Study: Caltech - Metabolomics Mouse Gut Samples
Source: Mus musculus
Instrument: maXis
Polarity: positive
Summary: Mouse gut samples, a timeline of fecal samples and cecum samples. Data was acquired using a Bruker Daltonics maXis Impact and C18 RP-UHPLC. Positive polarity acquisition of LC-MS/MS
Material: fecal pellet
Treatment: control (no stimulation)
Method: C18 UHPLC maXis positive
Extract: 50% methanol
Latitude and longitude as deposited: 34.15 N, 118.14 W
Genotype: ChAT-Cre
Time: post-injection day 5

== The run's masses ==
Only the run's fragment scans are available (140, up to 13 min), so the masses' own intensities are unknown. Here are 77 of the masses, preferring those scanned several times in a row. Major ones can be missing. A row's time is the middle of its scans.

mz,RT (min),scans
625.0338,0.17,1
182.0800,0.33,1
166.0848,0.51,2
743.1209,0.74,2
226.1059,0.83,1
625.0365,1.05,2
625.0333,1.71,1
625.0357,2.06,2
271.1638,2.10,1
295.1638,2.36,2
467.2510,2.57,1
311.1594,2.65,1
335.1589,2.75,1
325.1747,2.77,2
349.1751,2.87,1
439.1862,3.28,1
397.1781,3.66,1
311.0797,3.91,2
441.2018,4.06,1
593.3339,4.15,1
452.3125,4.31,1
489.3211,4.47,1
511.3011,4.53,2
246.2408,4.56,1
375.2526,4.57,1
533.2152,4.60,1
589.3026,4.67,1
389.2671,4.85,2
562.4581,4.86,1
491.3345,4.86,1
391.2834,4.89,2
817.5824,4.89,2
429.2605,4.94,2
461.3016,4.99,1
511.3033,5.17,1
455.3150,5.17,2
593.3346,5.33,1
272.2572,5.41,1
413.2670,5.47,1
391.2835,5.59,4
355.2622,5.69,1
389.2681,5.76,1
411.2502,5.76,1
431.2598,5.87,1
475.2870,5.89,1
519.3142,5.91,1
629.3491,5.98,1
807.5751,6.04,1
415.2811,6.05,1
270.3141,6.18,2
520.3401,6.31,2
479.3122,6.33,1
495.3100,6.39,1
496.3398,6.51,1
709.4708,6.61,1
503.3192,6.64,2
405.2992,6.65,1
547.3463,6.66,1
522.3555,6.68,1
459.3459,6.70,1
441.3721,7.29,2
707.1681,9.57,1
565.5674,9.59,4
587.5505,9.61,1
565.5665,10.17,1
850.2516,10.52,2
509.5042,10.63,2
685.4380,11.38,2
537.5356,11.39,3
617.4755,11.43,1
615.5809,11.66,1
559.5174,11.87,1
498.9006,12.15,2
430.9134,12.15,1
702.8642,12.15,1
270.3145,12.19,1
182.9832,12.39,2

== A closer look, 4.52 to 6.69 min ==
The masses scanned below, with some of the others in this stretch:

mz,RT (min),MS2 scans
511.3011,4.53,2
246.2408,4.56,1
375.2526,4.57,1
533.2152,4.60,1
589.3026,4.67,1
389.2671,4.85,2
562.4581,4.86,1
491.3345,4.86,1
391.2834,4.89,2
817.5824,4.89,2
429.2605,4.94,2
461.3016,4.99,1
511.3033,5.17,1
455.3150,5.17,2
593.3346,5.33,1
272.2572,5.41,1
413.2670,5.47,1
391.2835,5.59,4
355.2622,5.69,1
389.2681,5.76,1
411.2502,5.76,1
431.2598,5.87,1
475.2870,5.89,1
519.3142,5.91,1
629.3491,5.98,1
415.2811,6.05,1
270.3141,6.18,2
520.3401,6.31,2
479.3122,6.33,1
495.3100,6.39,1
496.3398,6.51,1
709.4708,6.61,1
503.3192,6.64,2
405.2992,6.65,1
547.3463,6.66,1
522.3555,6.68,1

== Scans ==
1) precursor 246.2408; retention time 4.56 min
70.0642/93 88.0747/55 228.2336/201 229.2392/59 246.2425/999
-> Best ion formula, uncertain: C14H32NO2+.

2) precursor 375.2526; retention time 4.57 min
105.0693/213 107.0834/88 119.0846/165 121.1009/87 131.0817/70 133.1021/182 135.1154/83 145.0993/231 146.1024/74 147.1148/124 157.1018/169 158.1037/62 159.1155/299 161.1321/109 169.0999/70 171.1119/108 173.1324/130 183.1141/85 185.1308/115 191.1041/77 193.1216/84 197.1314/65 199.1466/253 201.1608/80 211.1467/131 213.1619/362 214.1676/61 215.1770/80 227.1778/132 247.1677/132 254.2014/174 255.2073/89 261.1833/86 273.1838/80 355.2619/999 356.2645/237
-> Composition C23H35O4+; not identified further. Class: Steroids and steroid derivatives.
Ranked candidates:
  CC(CC(=O)O)C1C(O)CC2C3C(O)CC4CC(O)CCC4(C)C3CC(O)C21C as [M+H-2H2O]+ (in silico): 0.08
  CC(CC(=O)O)C1CCC2C3C(O)CC4CC(=O)CCC4(C)C3CC(O)C12C as [M+H-H2O]+: 0.07
  CC(CC(=O)O)C1CCC2C3C(O)CC4CC(O)CC(O)C4(C)C3CC(O)C12C as [M+H-2H2O]+ (in silico): 0.06
  something else: 0.79
Assigned peaks:
  273.1838 C18H25O2+
  261.1833 C17H25O2+
  255.2073 C19H27+
  254.2014 C19H26+•
  247.1677 C16H23O2+
  227.1778 C17H23+
  215.1770 C16H23+
  213.1619 C16H21+
  211.1467 C16H19+
  201.1608 C15H21+
  199.1466 C15H19+
  197.1314 C15H17+
  193.1216 C12H17O2+
  191.1041 C12H15O2+
  185.1308 C14H17+
  183.1141 C14H15+
  169.0999 C13H13+
  161.1321 C12H17+
  159.1155 C12H15+
  147.1148 C11H15+
  145.0993 C11H13+
  135.1154 C10H15+
  121.1009 C9H13+
  119.0846 C9H11+
  105.0693 C8H9+

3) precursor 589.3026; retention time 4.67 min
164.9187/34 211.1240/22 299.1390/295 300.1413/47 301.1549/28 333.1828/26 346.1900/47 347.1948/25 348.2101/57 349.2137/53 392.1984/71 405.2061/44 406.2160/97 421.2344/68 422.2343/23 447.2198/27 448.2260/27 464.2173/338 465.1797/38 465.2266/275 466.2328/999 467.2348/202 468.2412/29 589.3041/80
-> C33H41N4O6+; most likely C33H40N4O6 as [M+H]+. No structure assigned.
Ranked candidates for C33H40N4O6 [M+H]+:
  CC=C1C(=CC2=NC(=Cc3[nH]c(CC4NC(=O)C(CC)=C4C)c(C)c3CCC(=O)O)C(CCC(=O)O)=C2C)NC(=O)C1C (in silico): 0.13
  something else: 0.87
Assigned peaks:
  589.3041 C33H41N4O6+ (precursor)
  406.2160 C29H28NO+
  392.1984 C28H26NO+
  349.2137 C24H29O2+
  348.2101 C15H30N3O6+

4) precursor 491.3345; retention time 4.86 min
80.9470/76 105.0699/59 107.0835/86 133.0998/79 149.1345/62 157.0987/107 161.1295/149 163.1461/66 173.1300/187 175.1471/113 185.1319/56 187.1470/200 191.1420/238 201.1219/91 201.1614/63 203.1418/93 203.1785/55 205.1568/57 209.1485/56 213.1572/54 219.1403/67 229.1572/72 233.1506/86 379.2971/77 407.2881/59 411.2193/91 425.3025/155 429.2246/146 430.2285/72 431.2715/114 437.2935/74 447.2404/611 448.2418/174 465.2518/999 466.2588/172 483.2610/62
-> Best ion formula, uncertain: C29H47O6+. Much of the strong signal is not assigned to this ion.

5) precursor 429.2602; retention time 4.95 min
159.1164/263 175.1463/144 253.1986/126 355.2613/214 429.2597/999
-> Best ion formula, uncertain: C24H38NaO5+. A better scan would help confirm this.
Assigned peaks:
  429.2597 C24H38NaO5+ (precursor)
  355.2613 C24H35O2+
  175.1463 C13H19+
  159.1164 C12H15+

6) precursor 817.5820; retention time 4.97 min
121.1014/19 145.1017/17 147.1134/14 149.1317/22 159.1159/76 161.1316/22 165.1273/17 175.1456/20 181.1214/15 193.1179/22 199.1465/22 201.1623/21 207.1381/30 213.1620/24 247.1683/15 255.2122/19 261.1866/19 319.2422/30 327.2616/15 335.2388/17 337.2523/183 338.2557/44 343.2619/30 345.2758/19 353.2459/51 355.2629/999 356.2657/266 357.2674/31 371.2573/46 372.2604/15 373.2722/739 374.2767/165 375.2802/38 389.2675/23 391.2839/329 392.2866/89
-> Composition C48H81O10+; not identified further.

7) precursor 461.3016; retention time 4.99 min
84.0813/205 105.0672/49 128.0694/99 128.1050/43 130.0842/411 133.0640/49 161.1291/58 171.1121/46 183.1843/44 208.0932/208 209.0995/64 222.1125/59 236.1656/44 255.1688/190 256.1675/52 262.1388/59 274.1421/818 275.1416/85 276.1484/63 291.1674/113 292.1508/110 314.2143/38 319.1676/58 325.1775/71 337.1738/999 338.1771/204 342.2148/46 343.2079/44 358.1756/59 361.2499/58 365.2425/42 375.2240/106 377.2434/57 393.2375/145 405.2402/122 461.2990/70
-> C26H41N2O5+; most likely C26H40N2O5 as [M+H]+. No structure assigned.
Assigned peaks:
  461.2990 C26H41N2O5+ (precursor)
  375.2240 C21H31N2O4+ (loss of C5H10O)
  337.1738 C17H25N2O5+
  292.1508 C16H22NO4+
  291.1674 C16H23N2O3+
  274.1421 C16H20NO3+
  256.1675 C17H22NO+
  255.1688 C13H23N2O3+
  183.1843 C11H23N2+
  171.1121 C8H15N2O2+
  133.0640 C9H9O+
  130.0842 C6H12NO2+
  128.1050 C7H14NO+
  128.0694 C6H10NO2+

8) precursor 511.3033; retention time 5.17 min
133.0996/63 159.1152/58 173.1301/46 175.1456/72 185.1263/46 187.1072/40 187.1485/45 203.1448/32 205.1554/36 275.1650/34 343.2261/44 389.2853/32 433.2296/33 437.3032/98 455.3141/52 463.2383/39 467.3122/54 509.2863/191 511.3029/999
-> Neutral losses: CO2 to 467.3122. Small ions: 159.1152 C12H15+, 133.0996 C10H13+. No confident formula. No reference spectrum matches.

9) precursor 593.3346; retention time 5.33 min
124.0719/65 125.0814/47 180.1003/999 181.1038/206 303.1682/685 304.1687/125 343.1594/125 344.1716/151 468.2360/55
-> [M+H]+ of C33H44N4O6; best candidate, uncertain: Urobilinogen, CCC1=C(C)C(Cc2[nH]c(Cc3[nH]c(CC4NC(=O)C(C)=C4CC)c(C)c3CCC(=O)O)c(CCC(=O)O)c2C)NC1=O. Class: Tetrapyrroles and derivatives.
Ranked candidates for C33H44N4O6 [M+H]+:
  Urobilinogen, CCC1=C(C)C(Cc2[nH]c(Cc3[nH]c(CC4NC(=O)C(C)=C4CC)c(C)c3CCC(=O)O)c(CCC(=O)O)c2C)NC1=O: 0.64
  CCC1=C(C)C(Cc2[nH]c(Cc3[nH]c(CC4NC(=O)C(CC)=C4C)c(C)c3CCC(=O)O)c(CCC(=O)O)c2C)NC1=O: 0.06
  something else: 0.30
Assigned peaks:
  468.2360 C27H34NO6+
  344.1716 C22H22N3O+
  343.1594 C14H23N4O6+
  303.1682 C17H23N2O3+
  180.1003 C10H14NO2+
  125.0814 C5H9N4+

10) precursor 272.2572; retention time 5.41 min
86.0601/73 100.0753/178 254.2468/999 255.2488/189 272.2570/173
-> C16H34NO2+; most likely C16H33NO2 as [M+H]+. No structure assigned.
Ranked candidates for C16H33NO2 [M+H]+:
  CCCCCCCCCCCCN1CCOC(O)C1 (in silico): 0.11
  something else: 0.89
Assigned peaks:
  272.2570 C16H34NO2+ (precursor)
  254.2468 C16H32NO+ (loss of H2O)
  100.0753 C5H10NO+
  86.0601 C4H8NO+

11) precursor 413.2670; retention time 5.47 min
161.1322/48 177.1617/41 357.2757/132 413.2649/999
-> [M+Na]+ of C24H38O4; best candidate, uncertain: 12-Ketolithocholic acid, CC(CCC(=O)O)C1CCC2C3CCC4CC(O)CCC4(C)C3CC(=O)C12C. Another ion of the same compound would help confirm this.
Assigned peaks:
  413.2649 C24H38NaO4+ (precursor)
  177.1617 C13H21+
  161.1322 C12H17+

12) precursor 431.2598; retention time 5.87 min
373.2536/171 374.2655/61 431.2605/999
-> C20H40NaO8+; most likely C20H40O8 as [M+Na]+. No structure assigned. Class: Carboxylic acids and derivatives.
Ranked candidates for C20H40O8 [M+Na]+:
  CCCCCCCCOCCOCCOCCOCCOCCOCC(=O)O: 0.46
  something else: 0.54

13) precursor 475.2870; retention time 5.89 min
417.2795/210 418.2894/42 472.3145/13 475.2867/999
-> C22H44NaO9+; most likely C22H44O9 as [M+Na]+. No structure assigned. A better scan would help confirm this.
Ranked candidates for C22H44O9 [M+Na]+:
  CCCCCCCCOCCOCCOCCOCCOCCOCCOCC(=O)O: 0.33
  something else: 0.67

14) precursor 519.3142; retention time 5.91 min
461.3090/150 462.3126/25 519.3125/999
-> [M+Na]+ of C24H48O10; best candidate, uncertain: CCCCCCCCOCCOCCOCCOCCOCCOCCOCCOCC(=O)O. Class: Carboxylic acids and derivatives.
Ranked candidates for C24H48O10 [M+Na]+:
  CCCCCCCCOCCOCCOCCOCCOCCOCCOCCOCC(=O)O: 0.60
  something else: 0.40
Assigned peaks:
  519.3125 C24H48NaO10+ (precursor)
  461.3090 C24H45O8+

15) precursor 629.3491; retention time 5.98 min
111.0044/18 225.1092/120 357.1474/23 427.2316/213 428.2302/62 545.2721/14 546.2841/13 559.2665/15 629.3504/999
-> Best ion formula, uncertain: C30H54NaO12+.
Assigned peaks:
  629.3504 C30H54NaO12+ (precursor)
  559.2665 C25H44NaO12+ (loss of C5H10)
  427.2316 C22H35O8+
  357.1474 C15H26NaO8+
  111.0044 C3H4NaO3+

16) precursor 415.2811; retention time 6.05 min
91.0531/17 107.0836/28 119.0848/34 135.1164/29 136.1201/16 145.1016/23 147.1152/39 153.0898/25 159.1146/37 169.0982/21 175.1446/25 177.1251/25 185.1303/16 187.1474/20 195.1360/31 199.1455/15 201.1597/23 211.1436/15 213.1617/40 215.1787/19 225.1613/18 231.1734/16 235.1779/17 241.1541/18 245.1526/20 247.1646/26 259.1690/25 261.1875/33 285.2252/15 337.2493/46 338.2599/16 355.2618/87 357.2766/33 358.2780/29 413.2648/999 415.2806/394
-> Composition C24H40NaO4+; not identified further.

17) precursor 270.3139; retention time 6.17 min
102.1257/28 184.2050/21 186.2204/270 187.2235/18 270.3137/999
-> Best ion formula, uncertain: C18H40N+.
Assigned peaks:
  270.3137 C18H40N+ (precursor)
  186.2204 C12H28N+ (loss of C6H12)
  184.2050 C12H26N+ (loss of C6H14)

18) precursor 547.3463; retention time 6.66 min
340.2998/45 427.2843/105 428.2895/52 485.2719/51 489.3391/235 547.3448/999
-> C26H52NaO10+; most likely C26H52O10 as [M+Na]+. No structure assigned. A better scan would help confirm this.
Ranked candidates for C26H52O10 [M+Na]+:
  CCCCCCCCCCOCCOCCOCCOCCOCCOCCOCCOCC(=O)O: 0.37
  something else: 0.63
Assigned peaks:
  547.3448 C26H52NaO10+ (precursor)
  427.2843 C20H43O9+

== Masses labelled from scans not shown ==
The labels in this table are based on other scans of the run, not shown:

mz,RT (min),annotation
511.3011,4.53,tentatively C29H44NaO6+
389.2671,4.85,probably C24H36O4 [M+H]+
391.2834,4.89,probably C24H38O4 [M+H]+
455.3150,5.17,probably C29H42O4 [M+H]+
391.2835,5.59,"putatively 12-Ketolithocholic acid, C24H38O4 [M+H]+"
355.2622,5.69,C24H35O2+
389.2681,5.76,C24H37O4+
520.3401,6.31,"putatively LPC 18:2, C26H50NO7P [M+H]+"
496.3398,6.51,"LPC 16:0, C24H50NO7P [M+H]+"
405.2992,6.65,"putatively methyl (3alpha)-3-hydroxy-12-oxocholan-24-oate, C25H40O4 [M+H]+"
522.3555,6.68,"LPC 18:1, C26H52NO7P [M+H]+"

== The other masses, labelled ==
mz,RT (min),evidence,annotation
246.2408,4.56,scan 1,tentatively C14H32NO2+
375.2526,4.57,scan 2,C23H35O4+
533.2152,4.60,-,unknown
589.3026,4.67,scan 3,probably C33H40N4O6 [M+H]+
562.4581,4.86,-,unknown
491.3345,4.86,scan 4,tentatively C29H47O6+ (the spectrum may be mixed)
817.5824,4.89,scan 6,probably C48H81O10+
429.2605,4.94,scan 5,tentatively C24H38NaO5+
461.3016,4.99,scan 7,probably C26H40N2O5 [M+H]+
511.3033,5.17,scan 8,unknown
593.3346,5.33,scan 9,"tentatively Urobilinogen, C33H44N4O6 [M+H]+"
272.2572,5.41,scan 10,probably C16H33NO2 [M+H]+
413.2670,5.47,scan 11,"tentatively 12-Ketolithocholic acid, C24H38O4 [M+Na]+"
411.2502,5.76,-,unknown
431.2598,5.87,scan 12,probably C20H40O8 [M+Na]+
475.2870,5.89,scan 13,probably C22H44O9 [M+Na]+
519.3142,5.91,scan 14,"tentatively CCCCCCCCOCCOCCOCCOCCOCCOCCOCCOCC(=O)O, C24H48O10 [M+Na]+, usually a lab contaminant"
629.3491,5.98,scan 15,tentatively C30H54NaO12+
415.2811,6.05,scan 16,probably C24H40NaO4+
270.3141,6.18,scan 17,tentatively C18H40N+
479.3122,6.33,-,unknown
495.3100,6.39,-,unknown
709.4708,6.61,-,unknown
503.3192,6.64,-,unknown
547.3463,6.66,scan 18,probably C26H52O10 [M+Na]+